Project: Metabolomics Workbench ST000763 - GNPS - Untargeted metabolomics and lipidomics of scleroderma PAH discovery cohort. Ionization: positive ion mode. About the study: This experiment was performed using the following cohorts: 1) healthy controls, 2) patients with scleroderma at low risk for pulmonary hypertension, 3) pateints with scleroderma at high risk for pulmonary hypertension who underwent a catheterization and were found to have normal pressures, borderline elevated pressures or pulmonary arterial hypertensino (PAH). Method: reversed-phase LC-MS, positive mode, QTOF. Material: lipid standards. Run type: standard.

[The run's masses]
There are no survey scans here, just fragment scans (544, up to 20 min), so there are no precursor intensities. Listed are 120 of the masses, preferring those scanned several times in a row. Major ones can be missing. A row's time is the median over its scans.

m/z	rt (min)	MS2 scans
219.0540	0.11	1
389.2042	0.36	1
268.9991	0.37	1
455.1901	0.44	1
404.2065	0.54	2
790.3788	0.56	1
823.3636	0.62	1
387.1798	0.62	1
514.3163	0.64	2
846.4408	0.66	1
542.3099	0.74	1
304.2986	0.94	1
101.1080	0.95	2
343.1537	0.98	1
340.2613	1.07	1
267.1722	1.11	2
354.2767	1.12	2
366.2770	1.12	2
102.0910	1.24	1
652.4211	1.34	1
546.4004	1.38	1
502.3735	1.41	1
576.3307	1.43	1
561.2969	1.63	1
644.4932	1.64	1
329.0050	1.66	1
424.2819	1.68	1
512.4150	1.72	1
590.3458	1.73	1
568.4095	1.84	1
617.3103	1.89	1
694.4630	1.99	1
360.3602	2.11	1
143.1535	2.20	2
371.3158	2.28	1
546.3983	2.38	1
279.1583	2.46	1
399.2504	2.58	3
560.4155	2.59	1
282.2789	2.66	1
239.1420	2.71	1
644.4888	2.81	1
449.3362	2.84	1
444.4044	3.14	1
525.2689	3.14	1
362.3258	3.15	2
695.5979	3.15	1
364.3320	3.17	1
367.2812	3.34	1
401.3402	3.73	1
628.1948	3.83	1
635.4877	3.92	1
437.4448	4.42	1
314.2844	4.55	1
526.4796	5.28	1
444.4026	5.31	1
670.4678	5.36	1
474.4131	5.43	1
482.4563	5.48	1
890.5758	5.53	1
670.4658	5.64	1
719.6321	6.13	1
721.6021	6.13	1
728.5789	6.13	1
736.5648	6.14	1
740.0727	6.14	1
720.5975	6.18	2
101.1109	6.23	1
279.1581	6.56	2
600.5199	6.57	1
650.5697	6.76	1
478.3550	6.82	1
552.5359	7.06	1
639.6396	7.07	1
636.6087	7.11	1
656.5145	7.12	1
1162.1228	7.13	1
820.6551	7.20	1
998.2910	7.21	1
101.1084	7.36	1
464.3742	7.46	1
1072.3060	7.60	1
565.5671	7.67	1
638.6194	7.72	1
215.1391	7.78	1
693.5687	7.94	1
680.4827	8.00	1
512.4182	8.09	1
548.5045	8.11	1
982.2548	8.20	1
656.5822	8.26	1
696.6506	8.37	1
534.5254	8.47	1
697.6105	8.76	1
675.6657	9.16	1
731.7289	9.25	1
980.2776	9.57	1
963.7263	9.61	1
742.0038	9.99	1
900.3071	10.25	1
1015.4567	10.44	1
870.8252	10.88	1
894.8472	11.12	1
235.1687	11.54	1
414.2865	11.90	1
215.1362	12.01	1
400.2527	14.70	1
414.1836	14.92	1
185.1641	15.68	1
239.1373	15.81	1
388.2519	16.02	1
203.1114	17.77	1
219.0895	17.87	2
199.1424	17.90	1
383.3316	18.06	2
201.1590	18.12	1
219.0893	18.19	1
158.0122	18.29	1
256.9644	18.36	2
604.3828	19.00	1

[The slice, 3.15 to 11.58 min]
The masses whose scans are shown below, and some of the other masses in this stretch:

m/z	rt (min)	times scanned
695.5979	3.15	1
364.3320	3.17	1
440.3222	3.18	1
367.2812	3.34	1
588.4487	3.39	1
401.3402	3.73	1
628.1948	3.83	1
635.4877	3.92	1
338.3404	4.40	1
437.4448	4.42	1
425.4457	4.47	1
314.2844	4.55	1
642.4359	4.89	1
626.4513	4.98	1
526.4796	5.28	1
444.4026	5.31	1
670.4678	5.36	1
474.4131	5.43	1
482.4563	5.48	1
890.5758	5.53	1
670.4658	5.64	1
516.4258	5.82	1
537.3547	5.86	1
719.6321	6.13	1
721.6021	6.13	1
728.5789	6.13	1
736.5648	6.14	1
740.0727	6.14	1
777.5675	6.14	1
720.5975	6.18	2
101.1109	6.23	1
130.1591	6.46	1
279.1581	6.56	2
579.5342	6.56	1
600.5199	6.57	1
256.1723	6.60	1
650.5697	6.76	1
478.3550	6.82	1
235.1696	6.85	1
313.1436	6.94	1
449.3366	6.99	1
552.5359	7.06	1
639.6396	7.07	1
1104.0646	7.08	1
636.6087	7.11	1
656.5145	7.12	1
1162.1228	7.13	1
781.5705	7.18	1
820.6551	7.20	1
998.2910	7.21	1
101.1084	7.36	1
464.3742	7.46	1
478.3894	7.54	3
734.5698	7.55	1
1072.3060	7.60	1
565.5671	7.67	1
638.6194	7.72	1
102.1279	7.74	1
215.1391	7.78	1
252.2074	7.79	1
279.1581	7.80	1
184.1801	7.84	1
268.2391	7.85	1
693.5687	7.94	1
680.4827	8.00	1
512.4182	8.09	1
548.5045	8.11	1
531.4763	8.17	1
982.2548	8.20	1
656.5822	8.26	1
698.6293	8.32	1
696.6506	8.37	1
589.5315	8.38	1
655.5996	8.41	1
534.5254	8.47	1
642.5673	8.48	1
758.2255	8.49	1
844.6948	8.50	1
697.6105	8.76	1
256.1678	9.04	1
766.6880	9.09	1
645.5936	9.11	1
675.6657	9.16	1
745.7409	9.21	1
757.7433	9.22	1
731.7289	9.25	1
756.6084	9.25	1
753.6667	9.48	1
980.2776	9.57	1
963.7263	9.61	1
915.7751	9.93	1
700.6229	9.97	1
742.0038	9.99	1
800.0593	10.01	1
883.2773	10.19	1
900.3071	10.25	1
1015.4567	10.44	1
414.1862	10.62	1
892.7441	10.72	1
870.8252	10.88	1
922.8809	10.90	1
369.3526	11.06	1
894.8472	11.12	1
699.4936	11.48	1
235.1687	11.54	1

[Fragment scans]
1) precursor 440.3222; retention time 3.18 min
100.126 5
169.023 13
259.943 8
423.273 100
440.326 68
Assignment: Tentative composition C22H48O6P+. What was isolated is the M+1 isotope of that ion.

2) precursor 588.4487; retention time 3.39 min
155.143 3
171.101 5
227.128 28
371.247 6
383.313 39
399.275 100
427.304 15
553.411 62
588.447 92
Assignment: Tentative composition C32H62NO8+.
Fragment ions: 588.447: precursor; 553.411: C32H57O7+ (loss of H2O + NH3); 427.304: C24H43O6+ (loss of C8H19NO2); 399.275: C22H39O6+ (loss of C10H23NO2); 383.313: C23H43O4+; 227.128: C12H19O4+; 171.101: C9H15O3+

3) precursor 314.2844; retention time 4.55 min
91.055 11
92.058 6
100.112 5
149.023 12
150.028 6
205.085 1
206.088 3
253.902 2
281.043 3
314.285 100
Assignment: By mass alone: 100.112 C6H14N+, 91.055 C7H7+. Formula: undetermined. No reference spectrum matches.

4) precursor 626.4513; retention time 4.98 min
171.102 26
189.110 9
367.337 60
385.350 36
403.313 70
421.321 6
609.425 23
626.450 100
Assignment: Losses from the precursor: NH3 to 609.425. Candidate ion formulas, none certain: C37H60N3O5+ 0.55. If right, neutral C37H56N2O5, [M+NH4]+. Under C37H60N3O5+: assigned product ions: 609.425 C37H57N2O5+, 421.321 C28H41N2O+, 403.313 C28H39N2+, 385.350 C27H45O+, 367.337 C27H43+, 171.102 C9H15O3+. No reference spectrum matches.

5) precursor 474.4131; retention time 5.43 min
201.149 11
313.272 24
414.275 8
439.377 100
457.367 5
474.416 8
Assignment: The fragments point to diacylglycerol: DG 8:0_16:0, C27H52O5, [M+NH4]+.
Fragment ions: 474.416: precursor; 439.377: C27H51O4+ (loss of H2O + NH3); 313.272: C19H37O3+ (loss of C8H19NO2); 201.149: C11H21O3+

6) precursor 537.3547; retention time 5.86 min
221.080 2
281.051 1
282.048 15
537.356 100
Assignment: Composition C29H54KO6+; not identified further. This ion alone may not settle the call.

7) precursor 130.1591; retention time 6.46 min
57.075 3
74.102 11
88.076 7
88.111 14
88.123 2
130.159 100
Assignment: Composition C8H20N+; not identified further.

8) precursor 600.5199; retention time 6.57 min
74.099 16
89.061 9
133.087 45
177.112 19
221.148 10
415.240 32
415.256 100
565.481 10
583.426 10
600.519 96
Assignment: Tentative composition C35H70NO6+. The call may need more than this one scan.

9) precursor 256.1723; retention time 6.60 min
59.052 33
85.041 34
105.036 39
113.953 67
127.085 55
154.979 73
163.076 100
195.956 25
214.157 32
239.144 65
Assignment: Formula: undetermined. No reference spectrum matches.

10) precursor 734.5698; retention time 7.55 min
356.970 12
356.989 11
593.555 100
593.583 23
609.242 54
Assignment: Level 3: PE 35:0 | C40H80NO8P | [M+H]+.
Fragment ions: 593.555: C38H73O4+ (loss of C2H8NO4P)

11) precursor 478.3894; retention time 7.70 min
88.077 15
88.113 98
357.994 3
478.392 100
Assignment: Tentative composition C29H52NO4+. Class: Steroids and steroid derivatives.
Fragment ions: 478.392: precursor; 88.113: C5H14N+

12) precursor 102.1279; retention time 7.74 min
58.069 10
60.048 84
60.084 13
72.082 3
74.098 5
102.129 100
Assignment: Tentative composition C6H16N+.

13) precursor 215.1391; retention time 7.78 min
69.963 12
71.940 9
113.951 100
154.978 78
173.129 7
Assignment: Tentative composition C10H19N2O3+. This ion alone may not settle the call. Much of the strong signal is not assigned to this ion.

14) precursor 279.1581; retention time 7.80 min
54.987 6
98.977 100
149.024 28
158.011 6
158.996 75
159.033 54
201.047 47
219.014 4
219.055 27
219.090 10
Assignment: Likely calcium adduct ion: CaC10H27N2O4+.

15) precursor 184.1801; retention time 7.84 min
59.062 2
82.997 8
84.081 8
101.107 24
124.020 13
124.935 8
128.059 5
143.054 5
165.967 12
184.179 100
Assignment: Tentative composition C10H22N3+.

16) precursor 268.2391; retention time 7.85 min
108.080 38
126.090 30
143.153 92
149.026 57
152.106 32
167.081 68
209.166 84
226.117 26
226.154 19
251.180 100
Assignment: Losses from the precursor: C3H9N to 209.166. By mass alone: 143.153 C8H19N2+. Formula: undetermined. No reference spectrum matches.

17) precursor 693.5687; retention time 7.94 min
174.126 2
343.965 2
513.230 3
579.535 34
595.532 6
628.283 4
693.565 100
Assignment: Candidate ion formulas, none certain: C42H77O7+ 0.18. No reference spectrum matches.

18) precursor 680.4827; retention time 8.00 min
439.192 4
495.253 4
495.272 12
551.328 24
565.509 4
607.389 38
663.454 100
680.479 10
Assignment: Likely Tris(2,4-di-tert-butylphenyl)phosphate, CC(C)(C)c1ccc(OP(=O)(Oc2ccc(C(C)(C)C)cc2C(C)(C)C)Oc2ccc(C(C)(C)C)cc2C(C)(C)C)c(C(C)(C)C)c1 (C42H63O4P, [M+NH4]+). Class: Organic phosphoric acids and derivatives.
Structure candidates for C42H63O4P [M+NH4]+, most likely first: Tris(2,4-di-tert-butylphenyl)phosphate, CC(C)(C)c1ccc(OP(=O)(Oc2ccc(C(C)(C)C)cc2C(C)(C)C)Oc2ccc(C(C)(C)C)cc2C(C)(C)C)c(C(C)(C)C)c1 (0.73); tris(3,5-ditert-butylphenyl) phosphate, CC(C)(C)c1cc(OP(=O)(Oc2cc(C(C)(C)C)cc(C(C)(C)C)c2)Oc2cc(C(C)(C)C)cc(C(C)(C)C)c2)cc(C(C)(C)C)c1 (0.04); other (0.23)
Fragment ions: 680.479: precursor; 663.454: C42H64O4P+ (loss of NH3); 607.389: C38H56O4P+ (loss of C4H11N); 551.328: C34H48O4P+ (loss of C8H19N)

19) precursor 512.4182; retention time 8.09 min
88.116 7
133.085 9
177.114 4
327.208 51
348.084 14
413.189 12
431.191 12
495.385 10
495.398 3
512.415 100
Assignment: Candidate ion formulas, none certain: C28H60NNaO3P+ 0.09. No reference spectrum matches.

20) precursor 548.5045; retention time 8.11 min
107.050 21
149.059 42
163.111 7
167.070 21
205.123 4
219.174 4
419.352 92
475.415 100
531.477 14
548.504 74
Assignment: [M+NH4]+ of C35H62O3; probably Irganox 1076, CCCCCCCCCCCCCCCCCCOC(=O)CCc1cc(C(C)(C)C)c(O)c(C(C)(C)C)c1 or a near isomer. Class: Fatty Acyls.
Structure candidates for C35H62O3 [M+NH4]+, most likely first: Irganox 1076, CCCCCCCCCCCCCCCCCCOC(=O)CCc1cc(C(C)(C)C)c(O)c(C(C)(C)C)c1 (0.39); octadecyl 3-(2,3-ditert-butyl-4-hydroxyphenyl)propanoate, CCCCCCCCCCCCCCCCCCOC(=O)CCc1ccc(O)c(C(C)(C)C)c1C(C)(C)C (0.03); other (0.58)
Fragment ions: 548.504: precursor; 531.477: C35H63O3+ (loss of NH3); 475.415: C31H55O3+ (loss of C4H11N); 419.352: C27H47O3+ (loss of C8H19N); 219.174: C15H23O+; 167.070: C9H11O3+; 163.111: C11H15O+; 149.059: C9H9O2+; 107.050: C7H7O+

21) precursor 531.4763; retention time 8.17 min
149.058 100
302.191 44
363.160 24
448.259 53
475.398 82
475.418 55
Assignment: Elutes with scan 20, and the two masses fit one molecule, C35H62O3, as [M+NH4]+ there and [M+H]+ here. The ion is then C35H63O3+.

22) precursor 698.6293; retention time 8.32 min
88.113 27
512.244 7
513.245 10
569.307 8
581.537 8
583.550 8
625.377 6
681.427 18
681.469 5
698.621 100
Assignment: By mass alone: 88.113 C5H14N+. Formula: undetermined. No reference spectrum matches.

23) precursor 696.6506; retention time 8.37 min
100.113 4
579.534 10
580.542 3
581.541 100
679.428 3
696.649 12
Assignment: Tentative composition C43H86NO5+. Class: Glycerolipids.
Fragment ions: 696.649: precursor; 579.534: C37H71O4+ (loss of C6H15NO); 100.113: C6H14N+

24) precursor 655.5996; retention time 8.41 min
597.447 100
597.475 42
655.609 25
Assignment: Composition C39H79N2O5+; not identified further. This ion alone may not settle the call.

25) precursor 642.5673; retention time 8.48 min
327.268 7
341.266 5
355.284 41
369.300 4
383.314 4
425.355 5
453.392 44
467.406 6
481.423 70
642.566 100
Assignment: [M+NH4]+ of TG 35:0, C38H72O6 (rule-based lipid annotation).
Fragment ions: 642.566: precursor; 481.423: C30H57O4+ (loss of C8H19NO2); 453.392: C28H53O4+ (loss of C10H23NO2); 383.314: C23H43O4+; 369.300: C22H41O4+; 355.284: C21H39O4+; 327.268: C23H35O+

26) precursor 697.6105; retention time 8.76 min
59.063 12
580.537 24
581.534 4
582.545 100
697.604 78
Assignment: Reads as inorganic or metal-containing ion.

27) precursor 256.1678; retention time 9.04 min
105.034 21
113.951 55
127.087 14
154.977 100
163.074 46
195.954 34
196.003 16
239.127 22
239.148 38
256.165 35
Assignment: By mass alone: 127.087 C6H11N2O+. Formula: undetermined. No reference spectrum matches.

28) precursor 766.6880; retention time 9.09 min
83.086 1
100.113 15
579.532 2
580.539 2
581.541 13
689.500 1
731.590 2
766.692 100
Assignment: By mass alone: 100.113 C6H14N+, 83.086 C6H11+. Formula: undetermined. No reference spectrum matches.

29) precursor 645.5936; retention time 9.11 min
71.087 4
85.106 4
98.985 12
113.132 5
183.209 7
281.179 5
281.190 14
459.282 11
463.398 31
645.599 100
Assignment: Tentative composition C39H82O4P+. This scan alone may not settle the call.

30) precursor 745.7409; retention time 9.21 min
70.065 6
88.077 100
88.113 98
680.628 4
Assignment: By mass alone: 88.113 C5H14N+, 88.077 C4H10NO+, 70.065 C4H8N+. Formula: undetermined. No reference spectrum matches.

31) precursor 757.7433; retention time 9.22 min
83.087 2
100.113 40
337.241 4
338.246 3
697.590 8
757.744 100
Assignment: By mass alone: 100.113 C6H14N+, 83.087 C6H11+. Formula: undetermined. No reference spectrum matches.

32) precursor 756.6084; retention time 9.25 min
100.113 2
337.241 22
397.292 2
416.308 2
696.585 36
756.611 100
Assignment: Losses from the precursor: C2H4O2 to 696.585. By mass alone: 100.113 C6H14N+. Formula: undetermined. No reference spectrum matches.

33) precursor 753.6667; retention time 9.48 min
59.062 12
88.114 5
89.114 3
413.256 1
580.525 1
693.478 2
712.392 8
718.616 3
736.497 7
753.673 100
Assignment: Tentative composition C45H89N2O6+. This ion alone may not settle the call.

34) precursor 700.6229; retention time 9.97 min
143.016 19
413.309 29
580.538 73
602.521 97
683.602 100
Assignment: Tentative composition C42H86NO4S+. This scan alone may not settle the call.
Fragment ions: 683.602: C42H83O4S+ (loss of NH3); 602.521: C35H72NO4S+ (loss of C7H14); 143.016: C6H7O2S+

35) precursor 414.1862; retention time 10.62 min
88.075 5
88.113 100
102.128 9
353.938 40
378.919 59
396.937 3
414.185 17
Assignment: By mass alone: 102.128 C6H16N+, 88.113 C5H14N+. Formula: undetermined. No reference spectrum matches.

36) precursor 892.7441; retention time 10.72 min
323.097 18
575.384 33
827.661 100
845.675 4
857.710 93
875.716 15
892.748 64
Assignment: Losses from the precursor: NH3 to 875.716, H2O + NH3 to 857.710. Formula: undetermined. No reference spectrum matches.

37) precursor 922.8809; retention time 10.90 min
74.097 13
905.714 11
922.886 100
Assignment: Composition C58H116NO6+; not identified further. This scan alone may not settle the call.

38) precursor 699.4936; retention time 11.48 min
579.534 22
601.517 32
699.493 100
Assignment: Likely formula C37H73O8P ([M+Na]+, ion C37H73NaO8P+). Class: Glycerophospholipids.
Fragment ions: 699.493: precursor; 601.517: C37H70NaO4+ (loss of H3PO4); 579.534: C35H72NaO4+ (loss of C2HO4P)

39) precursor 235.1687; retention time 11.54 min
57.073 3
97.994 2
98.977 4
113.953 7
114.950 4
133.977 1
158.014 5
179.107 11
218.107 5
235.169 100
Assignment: Composition C15H23O2+; not identified further. This scan alone may not settle the call.

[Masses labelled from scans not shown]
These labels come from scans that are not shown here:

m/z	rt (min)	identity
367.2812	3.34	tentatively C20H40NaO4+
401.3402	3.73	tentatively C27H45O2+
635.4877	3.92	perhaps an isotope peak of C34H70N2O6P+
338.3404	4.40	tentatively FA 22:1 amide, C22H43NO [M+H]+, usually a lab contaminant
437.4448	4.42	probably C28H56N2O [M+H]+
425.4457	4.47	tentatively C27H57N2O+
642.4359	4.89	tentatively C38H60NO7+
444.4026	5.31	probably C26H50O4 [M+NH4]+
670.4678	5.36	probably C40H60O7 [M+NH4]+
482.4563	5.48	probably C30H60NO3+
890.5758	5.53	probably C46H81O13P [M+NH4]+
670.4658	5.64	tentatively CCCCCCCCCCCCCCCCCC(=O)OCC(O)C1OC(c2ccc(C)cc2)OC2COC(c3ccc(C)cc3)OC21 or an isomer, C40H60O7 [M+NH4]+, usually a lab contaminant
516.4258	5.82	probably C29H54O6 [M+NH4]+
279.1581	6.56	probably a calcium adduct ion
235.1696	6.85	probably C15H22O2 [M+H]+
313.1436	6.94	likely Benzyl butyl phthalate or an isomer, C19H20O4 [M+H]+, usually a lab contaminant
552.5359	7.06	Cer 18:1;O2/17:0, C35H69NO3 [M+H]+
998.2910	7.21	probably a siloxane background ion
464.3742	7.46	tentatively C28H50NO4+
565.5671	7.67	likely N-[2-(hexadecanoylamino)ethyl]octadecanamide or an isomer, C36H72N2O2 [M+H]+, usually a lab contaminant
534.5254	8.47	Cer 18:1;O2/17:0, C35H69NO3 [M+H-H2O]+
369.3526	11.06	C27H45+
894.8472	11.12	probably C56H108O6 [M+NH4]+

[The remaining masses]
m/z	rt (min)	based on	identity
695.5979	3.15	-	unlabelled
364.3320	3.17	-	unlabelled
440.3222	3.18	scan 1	perhaps an isotope peak of C22H48O6P+
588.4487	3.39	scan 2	tentatively C32H62NO8+
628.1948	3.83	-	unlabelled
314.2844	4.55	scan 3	unlabelled
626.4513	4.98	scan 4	unlabelled
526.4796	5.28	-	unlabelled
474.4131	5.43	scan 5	DG 8:0_16:0, C27H52O5 [M+NH4]+
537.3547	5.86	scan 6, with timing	probably [M+K]+ of the molecule that gives 516.4258 (C29H54O6)
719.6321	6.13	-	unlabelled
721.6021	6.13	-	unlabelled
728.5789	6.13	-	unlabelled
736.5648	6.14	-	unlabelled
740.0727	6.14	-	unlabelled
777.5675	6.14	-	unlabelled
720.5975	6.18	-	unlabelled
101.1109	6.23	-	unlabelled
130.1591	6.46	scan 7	probably C8H20N+
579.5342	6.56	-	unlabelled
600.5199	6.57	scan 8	tentatively C35H70NO6+
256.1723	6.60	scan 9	unlabelled
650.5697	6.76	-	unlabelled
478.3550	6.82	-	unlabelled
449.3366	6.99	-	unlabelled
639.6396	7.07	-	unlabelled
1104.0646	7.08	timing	probably [2M+H]+ of the molecule that gives 552.5359 (Cer 18:1;O2/17:0)
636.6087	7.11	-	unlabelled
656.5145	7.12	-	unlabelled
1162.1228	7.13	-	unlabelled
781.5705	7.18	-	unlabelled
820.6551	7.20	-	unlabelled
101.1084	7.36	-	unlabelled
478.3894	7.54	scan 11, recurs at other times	tentatively C29H52NO4+ (perhaps background, or a peak's tail)
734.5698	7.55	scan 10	PE 35:0, C40H80NO8P [M+H]+
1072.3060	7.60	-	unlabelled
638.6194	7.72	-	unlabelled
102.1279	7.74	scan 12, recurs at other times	tentatively C6H16N+ (perhaps background, or a peak's tail)
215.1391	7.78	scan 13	tentatively C10H19N2O3+ (the spectrum may be mixed)
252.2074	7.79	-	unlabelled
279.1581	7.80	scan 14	probably a calcium adduct ion
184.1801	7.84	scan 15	tentatively C10H22N3+
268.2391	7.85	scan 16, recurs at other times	unlabelled (perhaps background, or a peak's tail)
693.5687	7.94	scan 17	unlabelled
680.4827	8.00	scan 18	likely Tris(2,4-di-tert-butylphenyl)phosphate, C42H63O4P [M+NH4]+, usually a lab contaminant
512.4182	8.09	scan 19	unlabelled
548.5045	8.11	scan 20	likely Irganox 1076 or an isomer, C35H62O3 [M+NH4]+, usually a lab contaminant
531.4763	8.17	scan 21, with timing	probably [M+H]+ of the molecule that gives 548.5045 (likely Irganox 1076 or an isomer), usually a lab contaminant
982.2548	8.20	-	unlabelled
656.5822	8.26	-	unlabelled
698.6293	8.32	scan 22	unlabelled
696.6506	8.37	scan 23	tentatively C43H86NO5+
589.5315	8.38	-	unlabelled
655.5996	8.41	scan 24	probably C39H79N2O5+
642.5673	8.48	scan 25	TG 35:0, C38H72O6 [M+NH4]+
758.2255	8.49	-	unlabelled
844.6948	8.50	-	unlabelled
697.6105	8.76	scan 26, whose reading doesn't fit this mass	unlabelled
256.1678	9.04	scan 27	unlabelled
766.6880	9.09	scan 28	unlabelled
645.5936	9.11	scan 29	tentatively C39H82O4P+
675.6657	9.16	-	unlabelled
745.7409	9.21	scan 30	unlabelled
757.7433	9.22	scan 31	unlabelled
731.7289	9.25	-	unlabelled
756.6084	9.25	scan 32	unlabelled
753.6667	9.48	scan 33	tentatively C45H89N2O6+
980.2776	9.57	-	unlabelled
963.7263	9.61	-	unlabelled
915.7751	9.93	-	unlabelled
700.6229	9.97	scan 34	tentatively C42H86NO4S+
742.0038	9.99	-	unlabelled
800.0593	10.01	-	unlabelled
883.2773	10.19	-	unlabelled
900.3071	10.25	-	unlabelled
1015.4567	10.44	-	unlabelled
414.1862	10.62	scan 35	unlabelled
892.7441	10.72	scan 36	unlabelled
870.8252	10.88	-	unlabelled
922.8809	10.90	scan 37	probably C58H116NO6+
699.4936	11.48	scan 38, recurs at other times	probably C37H73O8P [M+Na]+ (perhaps background, or a peak's tail)
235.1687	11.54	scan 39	probably C15H23O2+

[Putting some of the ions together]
- At 5.82 min, 2 masses probably come from one molecule, C29H54O6: 516.4258 [M+NH4]+ and 537.3547 [M+K]+.
- At 7.06 min, 2 masses probably come from one molecule, Cer 18:1;O2/17:0 (C35H69NO3): 552.5359 [M+H]+ and 1104.0646 [2M+H]+.
- At 8.11 min, 2 masses probably come from one molecule, likely Irganox 1076 or an isomer (C35H62O3), usually a lab contaminant: 548.5045 [M+NH4]+ and 531.4763 [M+H]+.